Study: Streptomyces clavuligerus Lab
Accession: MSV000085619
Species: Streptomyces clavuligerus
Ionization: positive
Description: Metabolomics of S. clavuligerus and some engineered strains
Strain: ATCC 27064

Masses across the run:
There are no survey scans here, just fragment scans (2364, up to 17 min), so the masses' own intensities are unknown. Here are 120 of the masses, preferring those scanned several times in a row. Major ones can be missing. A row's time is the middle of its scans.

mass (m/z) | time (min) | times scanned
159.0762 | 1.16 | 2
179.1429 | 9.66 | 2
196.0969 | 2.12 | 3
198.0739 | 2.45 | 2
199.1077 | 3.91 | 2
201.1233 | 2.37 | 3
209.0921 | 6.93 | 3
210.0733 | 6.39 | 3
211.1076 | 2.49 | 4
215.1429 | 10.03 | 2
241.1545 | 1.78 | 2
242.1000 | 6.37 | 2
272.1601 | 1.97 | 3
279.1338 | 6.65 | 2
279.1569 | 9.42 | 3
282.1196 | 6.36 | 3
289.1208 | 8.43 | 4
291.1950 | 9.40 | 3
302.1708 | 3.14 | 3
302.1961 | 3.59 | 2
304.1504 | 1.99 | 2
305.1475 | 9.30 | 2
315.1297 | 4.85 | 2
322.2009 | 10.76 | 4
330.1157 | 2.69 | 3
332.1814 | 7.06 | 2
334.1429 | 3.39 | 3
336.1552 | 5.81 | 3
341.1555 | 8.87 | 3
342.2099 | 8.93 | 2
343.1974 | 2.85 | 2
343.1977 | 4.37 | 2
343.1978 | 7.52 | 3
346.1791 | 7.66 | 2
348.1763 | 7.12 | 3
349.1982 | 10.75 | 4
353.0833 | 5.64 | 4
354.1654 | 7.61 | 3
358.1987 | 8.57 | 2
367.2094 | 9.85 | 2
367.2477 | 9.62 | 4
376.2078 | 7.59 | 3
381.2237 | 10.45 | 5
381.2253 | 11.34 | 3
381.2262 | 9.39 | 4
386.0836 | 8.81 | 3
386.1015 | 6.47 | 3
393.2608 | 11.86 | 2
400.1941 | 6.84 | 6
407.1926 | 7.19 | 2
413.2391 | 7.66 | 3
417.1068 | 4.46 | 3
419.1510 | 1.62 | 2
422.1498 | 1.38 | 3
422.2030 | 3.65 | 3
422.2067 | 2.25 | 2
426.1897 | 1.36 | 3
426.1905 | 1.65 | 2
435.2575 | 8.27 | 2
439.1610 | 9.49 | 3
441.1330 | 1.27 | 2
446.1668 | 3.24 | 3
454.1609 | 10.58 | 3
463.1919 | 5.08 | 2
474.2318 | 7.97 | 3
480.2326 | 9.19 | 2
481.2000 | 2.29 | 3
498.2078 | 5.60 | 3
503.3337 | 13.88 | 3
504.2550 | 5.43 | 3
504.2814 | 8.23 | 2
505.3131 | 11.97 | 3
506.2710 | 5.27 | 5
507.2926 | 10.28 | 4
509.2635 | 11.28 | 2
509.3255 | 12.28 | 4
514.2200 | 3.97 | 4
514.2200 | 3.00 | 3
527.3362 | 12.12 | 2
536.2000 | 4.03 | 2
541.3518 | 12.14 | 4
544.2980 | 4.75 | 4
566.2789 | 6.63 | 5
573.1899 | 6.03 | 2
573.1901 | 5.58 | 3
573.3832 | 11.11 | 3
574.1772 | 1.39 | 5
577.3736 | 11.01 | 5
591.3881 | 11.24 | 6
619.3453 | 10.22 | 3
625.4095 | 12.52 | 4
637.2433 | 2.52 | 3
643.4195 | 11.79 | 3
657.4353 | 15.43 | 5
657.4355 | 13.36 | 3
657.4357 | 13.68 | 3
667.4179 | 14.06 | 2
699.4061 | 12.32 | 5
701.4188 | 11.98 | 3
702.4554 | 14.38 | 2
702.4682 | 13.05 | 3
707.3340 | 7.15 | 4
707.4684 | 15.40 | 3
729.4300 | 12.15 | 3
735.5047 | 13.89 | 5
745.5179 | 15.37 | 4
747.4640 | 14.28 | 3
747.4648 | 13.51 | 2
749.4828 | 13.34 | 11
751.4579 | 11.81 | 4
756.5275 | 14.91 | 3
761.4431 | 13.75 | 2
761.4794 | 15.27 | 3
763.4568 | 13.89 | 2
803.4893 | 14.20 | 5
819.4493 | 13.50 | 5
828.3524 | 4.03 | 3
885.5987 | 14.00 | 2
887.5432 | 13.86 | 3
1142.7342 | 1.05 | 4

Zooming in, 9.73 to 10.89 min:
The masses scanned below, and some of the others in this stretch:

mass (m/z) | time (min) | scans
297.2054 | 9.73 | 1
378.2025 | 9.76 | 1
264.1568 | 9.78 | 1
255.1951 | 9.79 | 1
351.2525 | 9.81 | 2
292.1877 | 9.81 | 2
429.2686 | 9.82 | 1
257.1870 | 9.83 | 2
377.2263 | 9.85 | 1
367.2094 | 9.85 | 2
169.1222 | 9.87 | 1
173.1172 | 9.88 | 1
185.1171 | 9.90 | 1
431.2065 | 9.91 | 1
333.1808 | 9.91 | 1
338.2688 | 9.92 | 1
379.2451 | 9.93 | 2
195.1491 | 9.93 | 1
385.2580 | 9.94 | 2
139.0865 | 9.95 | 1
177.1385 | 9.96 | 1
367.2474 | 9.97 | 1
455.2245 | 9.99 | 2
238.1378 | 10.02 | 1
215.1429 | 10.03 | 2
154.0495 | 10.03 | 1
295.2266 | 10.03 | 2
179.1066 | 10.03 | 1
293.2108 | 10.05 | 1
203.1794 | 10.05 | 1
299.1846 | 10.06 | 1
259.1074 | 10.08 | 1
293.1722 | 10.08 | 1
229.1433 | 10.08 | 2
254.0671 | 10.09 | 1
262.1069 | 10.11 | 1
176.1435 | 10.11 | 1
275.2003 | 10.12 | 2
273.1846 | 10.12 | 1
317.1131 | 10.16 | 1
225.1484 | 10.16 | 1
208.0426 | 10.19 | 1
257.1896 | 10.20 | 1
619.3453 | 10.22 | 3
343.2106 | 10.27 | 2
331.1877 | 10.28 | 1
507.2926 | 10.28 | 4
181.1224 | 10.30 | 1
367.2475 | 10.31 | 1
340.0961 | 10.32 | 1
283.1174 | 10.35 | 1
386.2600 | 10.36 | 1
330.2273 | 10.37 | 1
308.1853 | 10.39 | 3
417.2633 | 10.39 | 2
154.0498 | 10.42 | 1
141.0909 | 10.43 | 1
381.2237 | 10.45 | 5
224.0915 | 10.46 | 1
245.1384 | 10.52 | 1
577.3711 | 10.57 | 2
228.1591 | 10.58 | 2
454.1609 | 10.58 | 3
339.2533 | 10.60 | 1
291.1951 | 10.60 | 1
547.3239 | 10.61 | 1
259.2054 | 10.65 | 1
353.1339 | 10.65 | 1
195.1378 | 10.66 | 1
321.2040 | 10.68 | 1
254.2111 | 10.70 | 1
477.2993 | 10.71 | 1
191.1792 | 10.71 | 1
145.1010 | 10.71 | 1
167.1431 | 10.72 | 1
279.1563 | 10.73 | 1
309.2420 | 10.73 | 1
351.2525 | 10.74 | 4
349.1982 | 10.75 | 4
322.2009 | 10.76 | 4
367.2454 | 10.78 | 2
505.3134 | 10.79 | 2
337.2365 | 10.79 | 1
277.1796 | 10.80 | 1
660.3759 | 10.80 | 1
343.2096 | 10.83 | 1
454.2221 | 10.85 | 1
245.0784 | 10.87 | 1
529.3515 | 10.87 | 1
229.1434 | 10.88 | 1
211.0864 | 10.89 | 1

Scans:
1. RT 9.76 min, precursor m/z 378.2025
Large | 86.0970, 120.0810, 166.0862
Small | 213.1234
Likely formula C19H27N3O5 ([M+H]+, ion C19H28N3O5+).
Annotated peaks: 86.0970 C5H12N+; 120.0810 C8H10N+; 166.0862 C9H12NO2+; 213.1234 C10H17N2O3+

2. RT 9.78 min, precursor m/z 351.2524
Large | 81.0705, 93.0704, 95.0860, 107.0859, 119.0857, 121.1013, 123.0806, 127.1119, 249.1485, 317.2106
The ion is best explained as C21H35O4+.
Annotated peaks: 81.0705 C6H9+; 93.0704 C7H9+; 95.0860 C7H11+; 107.0859 C8H11+; 119.0857 C9H11+; 121.1013 C9H13+; 123.0806 C8H11O+; 127.1119 C8H15O+; 249.1485 C15H21O3+; 317.2106 C20H29O3+

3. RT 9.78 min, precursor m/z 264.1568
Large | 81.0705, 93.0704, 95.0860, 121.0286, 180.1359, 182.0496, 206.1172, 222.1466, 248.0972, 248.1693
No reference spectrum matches. No confident formula. Neutral losses: C2H2O to 222.1466. Low-mass fragments fit 95.0860 C7H11+, 93.0704 C7H9+, 81.0705 C6H9+.

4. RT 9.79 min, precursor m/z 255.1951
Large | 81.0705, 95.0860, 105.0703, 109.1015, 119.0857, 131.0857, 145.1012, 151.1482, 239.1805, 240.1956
Ion formula probably C15H27O3+.
Annotated peaks: 81.0705 C6H9+; 95.0860 C7H11+; 105.0703 C8H9+; 109.1015 C8H13+; 119.0857 C9H11+; 131.0857 C10H11+; 151.1482 C11H19+

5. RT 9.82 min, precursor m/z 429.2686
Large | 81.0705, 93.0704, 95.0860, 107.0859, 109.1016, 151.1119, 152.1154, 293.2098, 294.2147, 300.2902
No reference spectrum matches. No confident formula. Low-mass fragments fit 151.1119 C10H15O+, 109.1016 C8H13+, 107.0859 C8H11+, 95.0860 C7H11+, 93.0704 C7H9+.

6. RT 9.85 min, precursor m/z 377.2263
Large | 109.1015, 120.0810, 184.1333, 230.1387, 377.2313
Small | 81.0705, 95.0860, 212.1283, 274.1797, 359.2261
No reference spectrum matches. No confident formula. Low-mass fragments fit 120.0810 C8H10N+, 109.1015 C8H13+, 95.0860 C7H11+, 81.0705 C6H9+. Often a marker: 120.0810 (phenylalanine immonium); isomers are possible.

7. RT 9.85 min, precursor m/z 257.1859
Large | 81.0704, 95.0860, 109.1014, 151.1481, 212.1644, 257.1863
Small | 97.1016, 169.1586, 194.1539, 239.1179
Likely formula C13H24N2O3 ([M+H]+, ion C13H25N2O3+). Class: Carboxylic acids and derivatives.
Annotated peaks: 81.0704 C6H9+; 95.0860 C7H11+; 97.1016 C7H13+; 109.1014 C8H13+; 151.1481 C11H19+; 169.1586 C11H21O+ loss of C2H4N2O2; 194.1539 C12H20NO+ loss of CH5NO2; 212.1644 C12H22NO2+ loss of CH3NO; 257.1863 C13H25N2O3+ (precursor)

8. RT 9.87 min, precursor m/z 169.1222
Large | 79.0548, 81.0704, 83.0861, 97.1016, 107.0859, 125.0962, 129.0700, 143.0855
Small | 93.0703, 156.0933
Ion formula C10H17O2+; adduct and structure open.
Annotated peaks: 79.0548 C6H7+ loss of C4H10O2; 81.0704 C6H9+ loss of C4H8O2; 83.0861 C6H11+ loss of C4H6O2; 93.0703 C7H9+ loss of C3H8O2; 97.1016 C7H13+ loss of C3H4O2; 107.0859 C8H11+ loss of C2H6O2; 125.0962 C8H13O+ loss of C2H4O

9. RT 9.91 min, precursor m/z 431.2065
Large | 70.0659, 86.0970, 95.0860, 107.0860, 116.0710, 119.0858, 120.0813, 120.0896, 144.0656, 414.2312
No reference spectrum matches. No confident formula. Low-mass fragments fit 144.0656 C6H10NO3+, 120.0813 C8H10N+, 119.0858 C9H11+, 116.0710 C5H10NO2+, 107.0860 C8H11+, 95.0860 C7H11+, 86.0970 C5H12N+. Often a marker: 120.0813 (phenylalanine immonium), 86.0970 (leucine or isoleucine immonium); isomers are possible.

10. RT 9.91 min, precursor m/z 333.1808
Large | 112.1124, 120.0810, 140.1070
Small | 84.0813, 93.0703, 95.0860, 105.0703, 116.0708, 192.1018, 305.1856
Likely formula C18H24N2O4 ([M+H]+, ion C18H25N2O4+).
Annotated peaks: 84.0813 C5H10N+; 93.0703 C7H9+; 95.0860 C7H11+; 105.0703 C8H9+; 112.1124 C7H14N+; 116.0708 C5H10NO2+; 120.0810 C8H10N+; 140.1070 C8H14NO+; 192.1018 C11H14NO2+; 305.1856 C17H25N2O3+ loss of CO

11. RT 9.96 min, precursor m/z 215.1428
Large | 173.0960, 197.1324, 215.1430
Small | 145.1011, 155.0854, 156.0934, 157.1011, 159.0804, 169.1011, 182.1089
Ion formula C15H19O+; adduct and structure open. Class: Prenol lipids.
Annotated peaks: 145.1011 C11H13+ loss of C4H6O; 155.0854 C12H11+ loss of C3H8O; 156.0934 C12H12+•; 157.1011 C12H13+ loss of C3H6O; 159.0804 C11H11O+ loss of C4H8; 169.1011 C13H13+ loss of C2H6O; 173.0960 C12H13O+ loss of C3H6; 182.1089 C14H14+•; 197.1324 C15H17+ loss of H2O; 215.1430 C15H19O+ (precursor)

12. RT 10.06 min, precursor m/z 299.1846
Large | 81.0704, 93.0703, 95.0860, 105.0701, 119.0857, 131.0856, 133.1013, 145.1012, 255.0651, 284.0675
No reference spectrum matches. No confident formula. Low-mass fragments fit 145.1012 C11H13+, 133.1013 C10H13+, 131.0856 C10H11+, 119.0857 C9H11+, 105.0701 C8H9+, 95.0860 C7H11+, 93.0703 C7H9+, 81.0704 C6H9+.

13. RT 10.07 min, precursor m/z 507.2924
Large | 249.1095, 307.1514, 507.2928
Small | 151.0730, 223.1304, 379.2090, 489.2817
Likely formula C26H44O8 ([M+Na]+, ion C26H44NaO8+).
Annotated peaks: 151.0730 C7H12NaO2+; 223.1304 C11H20NaO3+; 249.1095 C12H18NaO4+; 307.1514 C15H24NaO5+; 379.2090 C19H32NaO6+; 489.2817 C26H42NaO7+ loss of H2O; 507.2928 C26H44NaO8+ (precursor)

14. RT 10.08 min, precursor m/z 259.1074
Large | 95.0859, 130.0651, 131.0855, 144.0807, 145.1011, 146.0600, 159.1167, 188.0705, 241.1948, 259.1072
Likely formula C14H14N2O3 ([M+H]+, ion C14H15N2O3+).
Annotated peaks: 95.0859 C7H11+; 130.0651 C9H8N+; 131.0855 C10H11+; 144.0807 C10H10N+; 145.1011 C11H13+; 146.0600 C9H8NO+; 159.1167 C12H15+ loss of C2N2O3; 188.0705 C11H10NO2+ loss of C3H5NO; 259.1072 C14H15N2O3+ (precursor)

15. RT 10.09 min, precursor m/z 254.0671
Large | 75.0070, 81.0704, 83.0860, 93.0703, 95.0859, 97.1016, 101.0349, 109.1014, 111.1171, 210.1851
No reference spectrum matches. No confident formula. Low-mass fragments fit 101.0349 C3H5N2O2+, 95.0859 C7H11+, 93.0703 C7H9+, 81.0704 C6H9+.

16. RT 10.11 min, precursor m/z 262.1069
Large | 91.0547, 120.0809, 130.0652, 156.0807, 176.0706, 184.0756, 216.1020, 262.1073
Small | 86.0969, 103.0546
Ion formula C14H16NO4+; adduct and structure open.
Annotated peaks: 91.0547 C7H7+; 103.0546 C8H7+; 120.0809 C8H10N+; 130.0652 C9H8N+; 156.0807 C11H10N+; 176.0706 C10H10NO2+ loss of C4H6O2; 184.0756 C12H10NO+ loss of C2H6O3; 216.1020 C13H14NO2+ loss of CH2O2; 262.1073 C14H16NO4+ (precursor)

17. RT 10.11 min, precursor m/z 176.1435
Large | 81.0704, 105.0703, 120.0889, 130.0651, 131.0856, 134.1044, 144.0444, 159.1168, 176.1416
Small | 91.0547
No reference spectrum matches. No confident formula. Neutral losses: NH3 to 159.1168, C2H7N to 131.0856. Low-mass fragments fit 159.1168 C12H15+, 131.0856 C10H11+, 105.0703 C8H9+, 91.0547 C7H7+, 81.0704 C6H9+. Often a marker: 91.0547 (benzyl or tropylium); isomers are possible.

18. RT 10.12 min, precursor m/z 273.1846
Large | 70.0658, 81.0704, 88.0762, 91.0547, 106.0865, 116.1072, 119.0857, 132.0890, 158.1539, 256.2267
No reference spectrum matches. No confident formula. Low-mass fragments fit 119.0857 C9H11+, 91.0547 C7H7+, 81.0704 C6H9+. Often a marker: 91.0547 (benzyl or tropylium); isomers are possible.

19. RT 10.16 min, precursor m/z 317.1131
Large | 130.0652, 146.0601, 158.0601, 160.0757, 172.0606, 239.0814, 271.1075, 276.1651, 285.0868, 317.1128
Ion formula probably C16H17N2O5+.
Annotated peaks: 130.0652 C9H8N+; 146.0601 C9H8NO+; 158.0601 C10H8NO+; 160.0757 C10H10NO+; 172.0606 C7H10NO4+; 239.0814 C14H11N2O2+ loss of C2H6O3; 271.1075 C15H15N2O3+ loss of CH2O2; 285.0868 C15H13N2O4+ loss of CH4O; 317.1128 C16H17N2O5+ (precursor)

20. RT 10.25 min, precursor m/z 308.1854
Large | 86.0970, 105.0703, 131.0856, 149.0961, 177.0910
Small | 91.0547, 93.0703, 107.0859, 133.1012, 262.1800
Putatively C-7-methyl substituted CFA-Ile (C17H25NO4, [M+H]+): CCC(C)C(NC(=O)C1=CC(C)CC2C(=O)CCC12)C(=O)O No standard was run, so an isomer is possible.
Annotated peaks: 86.0970 C5H12N+; 91.0547 C7H7+; 93.0703 C7H9+; 105.0703 C8H9+; 107.0859 C8H11+; 131.0856 C10H11+; 133.1012 C10H13+; 149.0961 C10H13O+; 177.0910 C11H13O2+; 262.1800 C16H24NO2+ loss of CH2O2

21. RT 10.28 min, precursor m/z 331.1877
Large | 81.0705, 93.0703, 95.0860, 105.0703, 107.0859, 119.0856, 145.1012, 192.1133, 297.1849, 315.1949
Ion formula probably C18H28NaO4+.
Annotated peaks: 81.0705 C6H9+; 93.0703 C7H9+; 95.0860 C7H11+; 105.0703 C8H9+; 107.0859 C8H11+; 119.0856 C9H11+; 145.1012 C11H13+

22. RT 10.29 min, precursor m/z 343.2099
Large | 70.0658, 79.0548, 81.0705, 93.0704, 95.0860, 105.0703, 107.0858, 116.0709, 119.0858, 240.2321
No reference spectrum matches. No confident formula. Low-mass fragments fit 119.0858 C9H11+, 116.0709 C5H10NO2+, 107.0858 C8H11+, 105.0703 C8H9+, 95.0860 C7H11+, 93.0704 C7H9+, 81.0705 C6H9+, 79.0548 C6H7+.

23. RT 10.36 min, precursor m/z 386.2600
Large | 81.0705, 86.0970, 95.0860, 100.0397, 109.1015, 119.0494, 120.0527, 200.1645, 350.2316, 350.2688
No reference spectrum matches. No confident formula. Low-mass fragments fit 109.1015 C8H13+, 100.0397 C4H6NO2+, 95.0860 C7H11+, 86.0970 C5H12N+, 81.0705 C6H9+. Often a marker: 86.0970 (leucine or isoleucine immonium); isomers are possible.

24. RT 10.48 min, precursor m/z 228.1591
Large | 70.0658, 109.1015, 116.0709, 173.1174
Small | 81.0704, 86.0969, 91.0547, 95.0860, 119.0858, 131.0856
Ion formula probably C12H22NO3+.
Annotated peaks: 70.0658 C4H8N+; 81.0704 C6H9+; 86.0969 C5H12N+; 91.0547 C7H7+; 95.0860 C7H11+; 109.1015 C8H13+; 116.0709 C5H10NO2+; 119.0858 C9H11+; 131.0856 C10H11+; 173.1174 C9H17O3+ loss of C3H5N

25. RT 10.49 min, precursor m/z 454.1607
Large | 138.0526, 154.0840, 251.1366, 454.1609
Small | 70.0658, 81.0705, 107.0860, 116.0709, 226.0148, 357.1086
Likely formula C18H29N3O7S ([M+Na]+, ion C18H29N3NaO7S+). This scan alone may not settle the call.
Annotated peaks: 70.0658 C4H8N+; 81.0705 C6H9+; 107.0860 C8H11+; 116.0709 C5H10NO2+; 138.0526 C5H9NNaO2+; 154.0840 C6H13NNaO2+; 226.0148 C7H9NNaO4S+; 251.1366 C11H20N2NaO3+; 357.1086 C13H22N2NaO6S+ loss of C5H7NO; 454.1609 C18H29N3NaO7S+ (precursor)

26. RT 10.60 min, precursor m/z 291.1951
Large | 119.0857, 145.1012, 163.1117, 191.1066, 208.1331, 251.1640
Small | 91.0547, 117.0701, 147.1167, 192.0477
Ion formula C18H27O3+; adduct and structure open. This scan alone may not settle the call.
Annotated peaks: 91.0547 C7H7+; 117.0701 C9H9+; 119.0857 C9H11+; 145.1012 C11H13+; 147.1167 C11H15+; 163.1117 C11H15O+; 191.1066 C12H15O2+; 251.1640 C15H23O3+ loss of C3H4

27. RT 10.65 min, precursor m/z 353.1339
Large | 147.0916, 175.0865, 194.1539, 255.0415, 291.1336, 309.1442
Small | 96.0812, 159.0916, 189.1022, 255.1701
Likely Cc1cc2nc(C(=O)O)c(=O)n(CC(O)C(O)C(O)CO)c2cc1C (C16H20N2O7, [M+H]+).
Candidates for C16H20N2O7 [M+H]+, with the chance of each: Cc1cc2nc(C(=O)O)c(=O)n(CC(O)C(O)C(O)CO)c2cc1C, p=74%; Cc1cc2[nH]c(=O)c(C(=O)O)nc2c(CC(O)C(O)C(O)CO)c1C, p=3%; something else, p=23%
Annotated peaks: 96.0812 C6H10N+; 147.0916 C9H11N2+; 159.0916 C10H11N2+; 175.0865 C10H11N2O+; 189.1022 C11H13N2O+; 291.1336 C15H19N2O4+ loss of CH2O3; 309.1442 C15H21N2O5+ loss of CO2

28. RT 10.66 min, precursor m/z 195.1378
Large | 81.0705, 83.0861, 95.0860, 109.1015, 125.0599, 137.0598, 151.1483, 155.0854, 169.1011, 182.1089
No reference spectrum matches. No confident formula. Neutral losses: CO2 to 151.1483. Low-mass fragments fit 151.1483 C11H19+, 125.0599 C7H9O2+, 109.1015 C8H13+, 95.0860 C7H11+, 83.0861 C6H11+, 81.0705 C6H9+.

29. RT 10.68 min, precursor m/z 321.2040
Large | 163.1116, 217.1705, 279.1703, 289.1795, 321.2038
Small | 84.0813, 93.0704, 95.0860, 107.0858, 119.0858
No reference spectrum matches. No confident formula. Low-mass fragments fit 163.1116 C11H15O+, 119.0858 C9H11+, 107.0858 C8H11+, 95.0860 C7H11+, 93.0704 C7H9+, 84.0813 C5H10N+. Often a marker: 84.0813 (lysine or pipecolate immonium); isomers are possible.

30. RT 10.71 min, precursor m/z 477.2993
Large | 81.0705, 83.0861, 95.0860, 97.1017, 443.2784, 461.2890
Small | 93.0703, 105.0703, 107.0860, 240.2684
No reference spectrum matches. No confident formula. Low-mass fragments fit 107.0860 C8H11+, 105.0703 C8H9+, 97.1017 C7H13+, 95.0860 C7H11+, 93.0703 C7H9+, 83.0861 C6H11+.

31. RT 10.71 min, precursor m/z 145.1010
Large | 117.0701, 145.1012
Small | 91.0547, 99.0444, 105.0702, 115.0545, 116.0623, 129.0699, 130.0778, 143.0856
Ion formula C11H13+; adduct and structure open.
Annotated peaks: 91.0547 C7H7+ loss of C4H6; 105.0702 C8H9+ loss of C3H4; 115.0545 C9H7+ loss of C2H6; 117.0701 C9H9+ loss of C2H4; 129.0699 C10H9+ loss of CH4; 130.0778 C10H10+•; 145.1012 C11H13+ (precursor)

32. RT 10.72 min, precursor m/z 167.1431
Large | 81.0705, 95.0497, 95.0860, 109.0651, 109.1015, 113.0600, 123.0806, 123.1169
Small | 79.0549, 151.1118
Likely formula C11H18O ([M+H]+, ion C11H19O+).
Candidates for C11H18O [M+H]+, with the chance of each: 2-(4-methylcyclohex-3-en-1-yl)but-3-en-2-ol, C=CC(C)(O)C1CC=C(C)CC1, p=10%; 3-[(1S)-4-methylcyclohex-3-en-1-yl]but-2-en-1-ol, CC1=CCC(C(C)=CCO)CC1, p=4%; Nopol, CC1(C)C2CC=C(CCO)C1C2, p=4%; something else, p=82%
Annotated peaks: 79.0549 C6H7+ loss of C5H12O; 81.0705 C6H9+ loss of C5H10O; 95.0497 C6H7O+ loss of C5H12; 95.0860 C7H11+ loss of C4H8O; 109.0651 C7H9O+ loss of C4H10; 109.1015 C8H13+ loss of C3H6O; 123.0806 C8H11O+ loss of C3H8; 123.1169 C9H15+ loss of C2H4O; 151.1118 C10H15O+ loss of CH4

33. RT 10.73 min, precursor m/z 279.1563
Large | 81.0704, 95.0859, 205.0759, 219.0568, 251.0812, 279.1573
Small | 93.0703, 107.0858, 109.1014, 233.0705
Ion formula C14H24NaO4+; adduct and structure open.
Annotated peaks: 81.0704 C6H9+; 93.0703 C7H9+; 95.0859 C7H11+; 107.0858 C8H11+; 109.1014 C8H13+; 279.1573 C14H24NaO4+ (precursor)

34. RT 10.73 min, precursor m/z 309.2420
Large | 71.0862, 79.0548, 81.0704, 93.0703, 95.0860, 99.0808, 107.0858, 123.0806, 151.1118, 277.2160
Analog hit: FA 18:3;O | [M+H]+ | delta +14.0157 | +CH2. Likely C19H32O3, observed as [M+H]+. Reads as one more CH2 (methylated form or homolog). Treat the relationship as a lead only.
Annotated peaks: 71.0862 C5H11+; 79.0548 C6H7+; 81.0704 C6H9+; 93.0703 C7H9+; 95.0860 C7H11+; 99.0808 C6H11O+; 107.0858 C8H11+; 123.0806 C8H11O+; 151.1118 C10H15O+; 277.2160 C18H29O2+ loss of CH4O

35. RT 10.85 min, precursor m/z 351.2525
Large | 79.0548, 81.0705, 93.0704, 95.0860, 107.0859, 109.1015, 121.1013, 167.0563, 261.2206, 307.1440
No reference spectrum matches. No confident formula. Low-mass fragments fit 121.1013 C9H13+, 109.1015 C8H13+, 107.0859 C8H11+, 95.0860 C7H11+, 93.0704 C7H9+, 81.0705 C6H9+, 79.0548 C6H7+.

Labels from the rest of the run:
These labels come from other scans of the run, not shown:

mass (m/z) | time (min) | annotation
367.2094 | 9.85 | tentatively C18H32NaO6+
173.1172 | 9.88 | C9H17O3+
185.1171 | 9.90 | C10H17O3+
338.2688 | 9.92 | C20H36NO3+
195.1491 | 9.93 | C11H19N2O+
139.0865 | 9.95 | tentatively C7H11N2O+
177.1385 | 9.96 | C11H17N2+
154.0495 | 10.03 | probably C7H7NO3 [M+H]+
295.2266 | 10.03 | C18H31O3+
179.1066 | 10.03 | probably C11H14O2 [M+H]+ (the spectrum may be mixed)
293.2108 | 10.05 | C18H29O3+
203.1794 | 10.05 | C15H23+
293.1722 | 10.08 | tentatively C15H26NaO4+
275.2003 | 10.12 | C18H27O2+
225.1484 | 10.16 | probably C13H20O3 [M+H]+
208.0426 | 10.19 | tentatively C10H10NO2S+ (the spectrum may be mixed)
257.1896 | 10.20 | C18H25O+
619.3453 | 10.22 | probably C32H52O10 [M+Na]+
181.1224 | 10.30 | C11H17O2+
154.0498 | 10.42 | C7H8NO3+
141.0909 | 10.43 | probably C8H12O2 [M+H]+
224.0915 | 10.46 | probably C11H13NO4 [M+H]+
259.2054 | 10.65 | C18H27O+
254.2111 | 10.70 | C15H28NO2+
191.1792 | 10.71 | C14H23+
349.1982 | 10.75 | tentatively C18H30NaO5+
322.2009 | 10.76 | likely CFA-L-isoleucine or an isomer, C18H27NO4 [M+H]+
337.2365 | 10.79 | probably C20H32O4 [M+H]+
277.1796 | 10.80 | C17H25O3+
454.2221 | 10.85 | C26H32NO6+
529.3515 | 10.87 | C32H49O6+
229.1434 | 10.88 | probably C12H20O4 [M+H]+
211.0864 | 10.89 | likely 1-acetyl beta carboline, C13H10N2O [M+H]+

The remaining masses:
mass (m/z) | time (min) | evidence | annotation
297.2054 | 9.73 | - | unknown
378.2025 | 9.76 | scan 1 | probably C19H27N3O5 [M+H]+
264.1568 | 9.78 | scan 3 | unknown
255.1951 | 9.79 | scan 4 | tentatively C15H27O3+
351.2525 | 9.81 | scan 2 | C21H35O4+
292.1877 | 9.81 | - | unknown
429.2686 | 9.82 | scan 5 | unknown
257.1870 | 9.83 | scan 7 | probably C13H24N2O3 [M+H]+
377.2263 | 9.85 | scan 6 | unknown
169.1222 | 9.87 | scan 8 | C10H17O2+
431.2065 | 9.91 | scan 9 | unknown
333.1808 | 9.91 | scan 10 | probably C18H24N2O4 [M+H]+
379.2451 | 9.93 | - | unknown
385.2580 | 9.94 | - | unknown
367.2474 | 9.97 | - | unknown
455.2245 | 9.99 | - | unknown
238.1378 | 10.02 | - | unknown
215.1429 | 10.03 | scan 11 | C15H19O+
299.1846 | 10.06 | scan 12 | unknown
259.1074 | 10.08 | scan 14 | probably C14H14N2O3 [M+H]+
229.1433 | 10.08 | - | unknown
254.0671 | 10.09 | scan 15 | unknown
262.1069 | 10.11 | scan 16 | C14H16NO4+
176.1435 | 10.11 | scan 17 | unknown
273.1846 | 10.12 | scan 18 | unknown
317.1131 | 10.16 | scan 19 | tentatively C16H17N2O5+
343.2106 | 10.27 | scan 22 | unknown
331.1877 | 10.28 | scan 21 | tentatively C18H28NaO4+
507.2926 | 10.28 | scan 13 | probably C26H44O8 [M+Na]+
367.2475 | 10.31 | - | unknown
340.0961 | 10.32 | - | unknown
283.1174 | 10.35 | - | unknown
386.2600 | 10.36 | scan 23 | unknown
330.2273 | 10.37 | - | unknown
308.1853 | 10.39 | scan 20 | putatively C-7-methyl substituted CFA-Ile or an isomer, C17H25NO4 [M+H]+
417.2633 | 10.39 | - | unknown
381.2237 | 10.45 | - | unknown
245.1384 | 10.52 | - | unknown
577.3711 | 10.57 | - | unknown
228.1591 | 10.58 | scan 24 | tentatively C12H22NO3+
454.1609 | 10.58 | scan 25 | probably C18H29N3O7S [M+Na]+
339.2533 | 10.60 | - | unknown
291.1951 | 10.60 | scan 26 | probably C18H27O3+
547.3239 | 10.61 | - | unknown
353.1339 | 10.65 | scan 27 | likely Cc1cc2nc(C(=O)O)c(=O)n(CC(O)C(O)C(O)CO)c2cc1C, C16H20N2O7 [M+H]+
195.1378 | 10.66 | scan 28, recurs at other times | unknown (perhaps background, or a peak's tail)
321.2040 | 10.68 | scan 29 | unknown
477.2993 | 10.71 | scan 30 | unknown
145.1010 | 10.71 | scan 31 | C11H13+
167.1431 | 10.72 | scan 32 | probably C11H18O [M+H]+
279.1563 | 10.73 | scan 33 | C14H24NaO4+
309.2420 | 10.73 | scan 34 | probably C19H32O3 [M+H]+
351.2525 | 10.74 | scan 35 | unknown
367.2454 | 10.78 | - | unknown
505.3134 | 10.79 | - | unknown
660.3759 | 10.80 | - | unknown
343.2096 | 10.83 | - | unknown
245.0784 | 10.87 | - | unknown